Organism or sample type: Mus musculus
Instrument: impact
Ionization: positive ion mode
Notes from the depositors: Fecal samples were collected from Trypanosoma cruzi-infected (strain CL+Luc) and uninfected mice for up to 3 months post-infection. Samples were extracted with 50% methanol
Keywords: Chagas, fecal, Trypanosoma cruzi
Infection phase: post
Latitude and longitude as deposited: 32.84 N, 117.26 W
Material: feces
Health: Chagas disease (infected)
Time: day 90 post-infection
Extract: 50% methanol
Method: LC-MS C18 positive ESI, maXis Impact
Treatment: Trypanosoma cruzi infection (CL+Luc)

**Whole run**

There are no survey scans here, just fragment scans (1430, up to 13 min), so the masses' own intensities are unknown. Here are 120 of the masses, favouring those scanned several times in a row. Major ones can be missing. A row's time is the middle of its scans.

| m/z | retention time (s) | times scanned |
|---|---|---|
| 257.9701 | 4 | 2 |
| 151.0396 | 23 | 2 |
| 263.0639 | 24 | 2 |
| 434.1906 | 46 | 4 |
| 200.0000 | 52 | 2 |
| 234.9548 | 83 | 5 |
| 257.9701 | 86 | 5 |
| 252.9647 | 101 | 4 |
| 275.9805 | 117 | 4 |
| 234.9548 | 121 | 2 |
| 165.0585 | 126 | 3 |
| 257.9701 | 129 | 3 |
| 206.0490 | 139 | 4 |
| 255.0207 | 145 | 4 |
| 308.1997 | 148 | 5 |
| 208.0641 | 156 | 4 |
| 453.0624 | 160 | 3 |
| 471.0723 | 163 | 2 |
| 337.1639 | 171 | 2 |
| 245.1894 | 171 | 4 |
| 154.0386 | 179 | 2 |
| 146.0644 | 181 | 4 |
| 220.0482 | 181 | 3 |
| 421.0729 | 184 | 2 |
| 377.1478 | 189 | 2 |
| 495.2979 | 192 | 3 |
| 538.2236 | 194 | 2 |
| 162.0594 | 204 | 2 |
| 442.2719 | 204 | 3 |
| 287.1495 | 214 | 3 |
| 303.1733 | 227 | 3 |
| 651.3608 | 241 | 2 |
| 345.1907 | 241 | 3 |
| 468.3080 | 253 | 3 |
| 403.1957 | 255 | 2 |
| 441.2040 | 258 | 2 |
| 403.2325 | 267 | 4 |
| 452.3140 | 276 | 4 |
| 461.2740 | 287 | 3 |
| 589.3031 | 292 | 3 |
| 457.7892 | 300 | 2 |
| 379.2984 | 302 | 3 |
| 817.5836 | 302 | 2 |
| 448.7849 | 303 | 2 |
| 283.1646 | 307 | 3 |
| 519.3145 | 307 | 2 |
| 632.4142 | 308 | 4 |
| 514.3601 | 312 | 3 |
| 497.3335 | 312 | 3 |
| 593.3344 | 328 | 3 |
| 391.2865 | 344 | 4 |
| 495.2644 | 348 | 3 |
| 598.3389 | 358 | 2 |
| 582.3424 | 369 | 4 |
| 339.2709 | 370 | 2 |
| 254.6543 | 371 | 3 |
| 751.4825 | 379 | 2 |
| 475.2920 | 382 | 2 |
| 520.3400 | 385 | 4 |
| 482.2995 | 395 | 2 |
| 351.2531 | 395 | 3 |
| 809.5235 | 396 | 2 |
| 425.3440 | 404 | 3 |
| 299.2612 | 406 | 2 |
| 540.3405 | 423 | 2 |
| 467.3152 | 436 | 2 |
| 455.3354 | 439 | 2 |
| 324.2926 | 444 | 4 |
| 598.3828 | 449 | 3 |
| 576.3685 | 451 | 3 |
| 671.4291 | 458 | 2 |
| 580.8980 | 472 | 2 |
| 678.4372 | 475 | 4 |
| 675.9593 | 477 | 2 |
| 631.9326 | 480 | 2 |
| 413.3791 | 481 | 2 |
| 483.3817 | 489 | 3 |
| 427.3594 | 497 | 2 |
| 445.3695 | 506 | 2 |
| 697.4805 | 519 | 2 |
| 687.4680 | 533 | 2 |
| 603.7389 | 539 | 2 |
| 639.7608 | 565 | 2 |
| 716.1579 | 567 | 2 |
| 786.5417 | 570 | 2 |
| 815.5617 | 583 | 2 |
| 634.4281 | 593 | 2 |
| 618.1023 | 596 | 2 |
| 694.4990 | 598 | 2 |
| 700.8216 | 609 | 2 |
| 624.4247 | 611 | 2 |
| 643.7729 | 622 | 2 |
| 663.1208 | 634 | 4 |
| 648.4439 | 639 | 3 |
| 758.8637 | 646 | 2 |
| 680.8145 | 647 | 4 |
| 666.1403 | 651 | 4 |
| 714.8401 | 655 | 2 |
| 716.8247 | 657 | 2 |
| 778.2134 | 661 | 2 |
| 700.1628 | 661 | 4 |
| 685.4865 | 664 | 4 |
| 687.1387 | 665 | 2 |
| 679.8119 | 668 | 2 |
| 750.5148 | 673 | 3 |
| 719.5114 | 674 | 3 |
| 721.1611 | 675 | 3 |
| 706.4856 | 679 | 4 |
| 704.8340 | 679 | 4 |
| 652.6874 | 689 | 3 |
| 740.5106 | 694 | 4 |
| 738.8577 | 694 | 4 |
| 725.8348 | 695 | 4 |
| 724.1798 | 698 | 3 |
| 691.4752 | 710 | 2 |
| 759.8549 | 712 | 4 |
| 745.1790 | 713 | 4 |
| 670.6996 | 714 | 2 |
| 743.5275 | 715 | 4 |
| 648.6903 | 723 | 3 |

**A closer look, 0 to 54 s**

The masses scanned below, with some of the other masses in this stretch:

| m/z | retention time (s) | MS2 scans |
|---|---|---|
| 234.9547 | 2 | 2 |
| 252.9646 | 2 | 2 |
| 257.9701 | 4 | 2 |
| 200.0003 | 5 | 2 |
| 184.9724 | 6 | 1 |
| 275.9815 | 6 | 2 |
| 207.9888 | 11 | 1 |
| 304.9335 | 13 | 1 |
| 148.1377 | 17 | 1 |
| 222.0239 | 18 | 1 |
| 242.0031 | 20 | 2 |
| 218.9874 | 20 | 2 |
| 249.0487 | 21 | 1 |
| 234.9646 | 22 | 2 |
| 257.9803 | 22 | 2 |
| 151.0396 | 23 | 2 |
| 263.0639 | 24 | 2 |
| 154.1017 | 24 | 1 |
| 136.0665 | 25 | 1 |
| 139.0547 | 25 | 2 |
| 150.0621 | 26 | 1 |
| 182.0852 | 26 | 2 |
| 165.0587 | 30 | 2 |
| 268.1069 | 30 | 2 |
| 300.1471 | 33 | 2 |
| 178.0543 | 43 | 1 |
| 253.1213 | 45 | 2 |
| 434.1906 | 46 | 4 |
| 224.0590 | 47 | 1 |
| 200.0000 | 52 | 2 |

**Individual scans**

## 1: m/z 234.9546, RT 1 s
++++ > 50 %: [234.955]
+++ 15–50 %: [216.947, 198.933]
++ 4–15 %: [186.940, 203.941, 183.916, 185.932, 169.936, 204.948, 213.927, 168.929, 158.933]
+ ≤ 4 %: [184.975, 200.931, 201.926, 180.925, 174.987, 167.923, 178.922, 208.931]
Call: Likely inorganic or metal-containing ion.

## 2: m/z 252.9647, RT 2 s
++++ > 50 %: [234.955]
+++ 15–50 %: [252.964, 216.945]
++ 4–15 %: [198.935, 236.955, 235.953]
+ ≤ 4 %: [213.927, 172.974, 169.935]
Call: Likely inorganic or metal-containing ion.

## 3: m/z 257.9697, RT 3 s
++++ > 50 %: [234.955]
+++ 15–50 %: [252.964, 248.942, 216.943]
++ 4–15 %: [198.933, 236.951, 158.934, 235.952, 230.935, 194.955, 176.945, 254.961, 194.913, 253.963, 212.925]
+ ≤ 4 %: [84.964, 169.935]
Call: Likely inorganic or metal-containing ion.

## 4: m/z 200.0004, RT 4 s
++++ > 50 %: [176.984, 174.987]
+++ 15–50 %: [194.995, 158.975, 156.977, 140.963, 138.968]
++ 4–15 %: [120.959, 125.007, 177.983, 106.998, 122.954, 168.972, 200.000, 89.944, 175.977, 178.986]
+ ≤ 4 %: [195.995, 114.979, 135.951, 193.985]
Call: Likely inorganic or metal-containing ion.

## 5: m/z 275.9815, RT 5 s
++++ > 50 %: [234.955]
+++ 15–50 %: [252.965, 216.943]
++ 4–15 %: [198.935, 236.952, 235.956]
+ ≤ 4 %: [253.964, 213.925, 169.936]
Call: Likely inorganic or metal-containing ion.

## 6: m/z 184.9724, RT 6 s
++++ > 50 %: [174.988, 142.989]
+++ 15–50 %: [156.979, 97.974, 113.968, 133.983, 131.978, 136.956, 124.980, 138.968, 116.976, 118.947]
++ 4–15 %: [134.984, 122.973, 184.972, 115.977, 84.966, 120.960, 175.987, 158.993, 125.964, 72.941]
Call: Likely inorganic or metal-containing ion.

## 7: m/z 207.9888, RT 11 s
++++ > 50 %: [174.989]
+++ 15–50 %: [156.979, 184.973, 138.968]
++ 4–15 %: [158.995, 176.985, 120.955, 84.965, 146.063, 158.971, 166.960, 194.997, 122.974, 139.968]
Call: Likely inorganic or metal-containing ion.

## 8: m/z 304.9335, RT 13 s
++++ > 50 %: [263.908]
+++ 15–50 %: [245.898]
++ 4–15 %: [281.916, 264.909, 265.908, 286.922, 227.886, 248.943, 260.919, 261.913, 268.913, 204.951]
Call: Likely inorganic or metal-containing ion.

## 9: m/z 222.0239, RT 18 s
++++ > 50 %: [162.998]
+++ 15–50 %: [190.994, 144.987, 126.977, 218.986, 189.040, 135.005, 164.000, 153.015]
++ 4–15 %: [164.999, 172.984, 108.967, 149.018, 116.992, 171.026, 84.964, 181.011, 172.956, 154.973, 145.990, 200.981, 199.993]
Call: Likely calcium adduct ion: CaC4H12N3O3S+.

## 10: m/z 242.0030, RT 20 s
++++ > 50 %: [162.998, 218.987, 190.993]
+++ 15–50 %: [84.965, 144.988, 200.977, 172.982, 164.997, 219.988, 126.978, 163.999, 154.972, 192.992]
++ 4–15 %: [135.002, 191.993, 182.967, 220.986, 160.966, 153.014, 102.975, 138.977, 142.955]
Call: Likely inorganic or metal-containing ion.

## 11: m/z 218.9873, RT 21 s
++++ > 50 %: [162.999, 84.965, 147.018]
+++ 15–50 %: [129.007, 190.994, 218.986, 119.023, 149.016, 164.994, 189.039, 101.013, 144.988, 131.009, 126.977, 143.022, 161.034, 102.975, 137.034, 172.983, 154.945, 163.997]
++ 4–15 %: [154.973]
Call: Neutral losses: CO to 190.994, CH2O2 to 172.983, CH2O2 + H2O to 154.973, C2H2O3 to 144.988. No confident formula. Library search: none.

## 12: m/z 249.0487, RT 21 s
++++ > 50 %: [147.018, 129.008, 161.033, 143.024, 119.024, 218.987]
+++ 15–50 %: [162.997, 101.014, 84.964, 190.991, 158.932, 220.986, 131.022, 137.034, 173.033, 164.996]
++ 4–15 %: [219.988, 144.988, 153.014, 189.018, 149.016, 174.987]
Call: Likely calcium adduct ion: CaC11H14N2Cl+.

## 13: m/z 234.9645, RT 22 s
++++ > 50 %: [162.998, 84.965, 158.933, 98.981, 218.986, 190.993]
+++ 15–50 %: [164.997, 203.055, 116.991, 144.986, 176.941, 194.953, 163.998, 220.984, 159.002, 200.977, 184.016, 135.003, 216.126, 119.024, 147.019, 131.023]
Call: Neutral losses: H2S to 200.977. No confident formula. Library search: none.

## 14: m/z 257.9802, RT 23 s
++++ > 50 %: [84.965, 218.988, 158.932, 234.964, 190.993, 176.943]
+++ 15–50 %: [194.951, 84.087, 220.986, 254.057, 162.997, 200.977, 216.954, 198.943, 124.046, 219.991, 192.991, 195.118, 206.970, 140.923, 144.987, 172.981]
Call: Likely inorganic or metal-containing ion. A better scan would help confirm this.

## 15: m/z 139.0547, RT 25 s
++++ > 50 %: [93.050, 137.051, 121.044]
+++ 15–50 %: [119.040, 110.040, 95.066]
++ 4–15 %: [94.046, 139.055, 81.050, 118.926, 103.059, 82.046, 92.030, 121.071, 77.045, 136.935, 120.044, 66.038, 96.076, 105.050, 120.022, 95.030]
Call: Neutral losses: H2O to 121.044, CO2 to 95.066, CH2O2 to 93.050. No confident formula. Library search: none.

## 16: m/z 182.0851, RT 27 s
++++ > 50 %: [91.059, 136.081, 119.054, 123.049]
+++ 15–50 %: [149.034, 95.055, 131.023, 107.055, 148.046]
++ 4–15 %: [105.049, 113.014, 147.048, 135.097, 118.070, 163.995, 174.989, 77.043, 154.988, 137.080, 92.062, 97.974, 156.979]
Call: Neutral losses: H2O + NH3 to 147.048, CH2O2 to 136.081. Candidate ion formulas, none certain: C6H16NO3S+, score 0.62. Top candidate: [M+H]+ of C6H15NO3S. Under C6H16NO3S+: fragment formulas: 147.048 C6H11O2S+, 136.081 C5H14NOS+, 123.049 C4H11O2S+, 119.054 C5H11OS+, 118.070 C5H12NS+, 91.059 C4H11S+, 77.043 C3H9S+. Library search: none.

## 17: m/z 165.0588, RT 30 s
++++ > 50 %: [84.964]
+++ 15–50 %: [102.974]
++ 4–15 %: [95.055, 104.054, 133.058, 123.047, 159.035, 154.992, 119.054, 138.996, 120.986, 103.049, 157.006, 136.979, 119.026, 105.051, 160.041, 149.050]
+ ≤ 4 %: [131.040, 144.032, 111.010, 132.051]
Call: Likely inorganic or metal-containing ion. A better scan would help confirm this.

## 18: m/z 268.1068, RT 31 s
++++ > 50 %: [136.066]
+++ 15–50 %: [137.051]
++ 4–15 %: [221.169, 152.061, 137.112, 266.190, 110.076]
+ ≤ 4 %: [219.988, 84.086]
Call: Ion formula probably C10H14N5O4+. A better scan would help confirm this. Some main peaks are unassigned, so the spectrum may be mixed.

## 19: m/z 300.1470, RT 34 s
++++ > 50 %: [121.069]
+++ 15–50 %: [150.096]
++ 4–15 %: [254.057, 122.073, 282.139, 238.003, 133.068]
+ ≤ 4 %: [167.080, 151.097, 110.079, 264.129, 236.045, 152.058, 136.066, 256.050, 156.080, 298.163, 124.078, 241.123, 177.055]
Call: Ion formula probably C14H22NO6+. A better scan would help confirm this.

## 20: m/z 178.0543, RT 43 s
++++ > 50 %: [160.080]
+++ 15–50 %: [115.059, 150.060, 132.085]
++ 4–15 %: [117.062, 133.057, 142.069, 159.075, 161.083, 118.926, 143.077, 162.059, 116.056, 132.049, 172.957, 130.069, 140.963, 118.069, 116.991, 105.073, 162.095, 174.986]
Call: The ion is C6H12NO3S+. A better scan would help confirm this. Some main peaks are unassigned, so the spectrum may be mixed.

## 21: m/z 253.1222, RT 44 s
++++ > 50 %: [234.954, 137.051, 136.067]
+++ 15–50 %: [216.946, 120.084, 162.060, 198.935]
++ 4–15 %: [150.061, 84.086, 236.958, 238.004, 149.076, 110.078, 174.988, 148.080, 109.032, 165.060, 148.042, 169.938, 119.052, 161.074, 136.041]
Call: Neutral losses: C3H9NO2 to 162.060. No confident formula. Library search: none.

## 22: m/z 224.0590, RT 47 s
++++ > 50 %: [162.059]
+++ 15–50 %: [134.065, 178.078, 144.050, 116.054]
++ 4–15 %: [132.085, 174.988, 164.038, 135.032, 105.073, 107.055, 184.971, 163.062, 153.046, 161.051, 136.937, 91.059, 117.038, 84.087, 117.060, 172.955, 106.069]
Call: Ion formula probably C10H10NO5+. A better scan would help confirm this. Some main peaks are unassigned, so the spectrum may be mixed.

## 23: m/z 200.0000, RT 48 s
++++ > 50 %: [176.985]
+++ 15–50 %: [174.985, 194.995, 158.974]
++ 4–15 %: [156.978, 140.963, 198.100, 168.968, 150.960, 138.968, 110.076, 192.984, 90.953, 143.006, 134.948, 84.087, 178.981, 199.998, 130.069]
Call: Likely inorganic or metal-containing ion.

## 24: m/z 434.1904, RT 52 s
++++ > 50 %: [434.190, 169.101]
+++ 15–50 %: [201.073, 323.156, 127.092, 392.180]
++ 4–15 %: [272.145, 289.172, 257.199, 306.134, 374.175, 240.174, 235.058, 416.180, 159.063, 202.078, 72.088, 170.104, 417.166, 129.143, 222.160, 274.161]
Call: C17H32N5O4S2+; most likely C17H31N5O4S2 as [M+H]+. No structure assigned. A better scan would help confirm this.
Peak formulas, by exact mass: 169.101 C13H13+ | 222.160 C12H20N3O+ | 240.174 C12H22N3O2+ loss of C5H10N2O2S2 | 257.199 C12H25N4O2+ loss of C5H7NO2S2 | 272.145 C12H22N3O2S+ loss of C5H10N2O2S | 274.161 C12H24N3O2S+ loss of C5H8N2O2S | 289.172 C12H25N4O2S+ loss of C5H7NO2S | 306.134 C12H24N3O2S2+ loss of C5H8N2O2 | 374.175 C15H28N5O2S2+ loss of C2H4O2 | 392.180 C15H30N5O3S2+ loss of C2H2O | 416.180 C17H30N5O3S2+ loss of H2O | 417.166 C17H29N4O4S2+ loss of NH3 | 434.190 C17H32N5O4S2+ precursor

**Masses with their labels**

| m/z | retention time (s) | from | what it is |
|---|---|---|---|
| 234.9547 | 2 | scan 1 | probably an inorganic or metal-containing ion |
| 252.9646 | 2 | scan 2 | probably an inorganic or metal-containing ion |
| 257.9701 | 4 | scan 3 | probably an inorganic or metal-containing ion |
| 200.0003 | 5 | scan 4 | probably an inorganic or metal-containing ion |
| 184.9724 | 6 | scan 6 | probably an inorganic or metal-containing ion |
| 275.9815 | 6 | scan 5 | probably an inorganic or metal-containing ion |
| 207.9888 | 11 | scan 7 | probably an inorganic or metal-containing ion |
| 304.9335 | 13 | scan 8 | probably an inorganic or metal-containing ion |
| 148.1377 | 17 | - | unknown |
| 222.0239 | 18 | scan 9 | probably a calcium adduct ion |
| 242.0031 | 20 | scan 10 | probably an inorganic or metal-containing ion |
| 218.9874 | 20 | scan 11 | unknown |
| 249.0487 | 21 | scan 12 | probably a calcium adduct ion |
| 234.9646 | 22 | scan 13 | unknown |
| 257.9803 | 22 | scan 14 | probably an inorganic or metal-containing ion |
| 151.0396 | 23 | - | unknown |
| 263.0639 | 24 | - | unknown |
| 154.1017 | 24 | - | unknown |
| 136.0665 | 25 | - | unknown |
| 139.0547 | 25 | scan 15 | unknown |
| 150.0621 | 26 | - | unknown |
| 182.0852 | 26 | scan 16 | unknown |
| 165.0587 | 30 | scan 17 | probably an inorganic or metal-containing ion |
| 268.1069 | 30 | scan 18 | tentatively C10H14N5O4+ (the spectrum may be mixed) |
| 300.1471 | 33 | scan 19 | tentatively C14H22NO6+ |
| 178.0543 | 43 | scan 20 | probably C6H12NO3S+ (the spectrum may be mixed) |
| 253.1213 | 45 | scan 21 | unknown |
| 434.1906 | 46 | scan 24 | probably C17H31N5O4S2 [M+H]+ |
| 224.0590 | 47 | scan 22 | tentatively C10H10NO5+ (the spectrum may be mixed) |
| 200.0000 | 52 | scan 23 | probably an inorganic or metal-containing ion |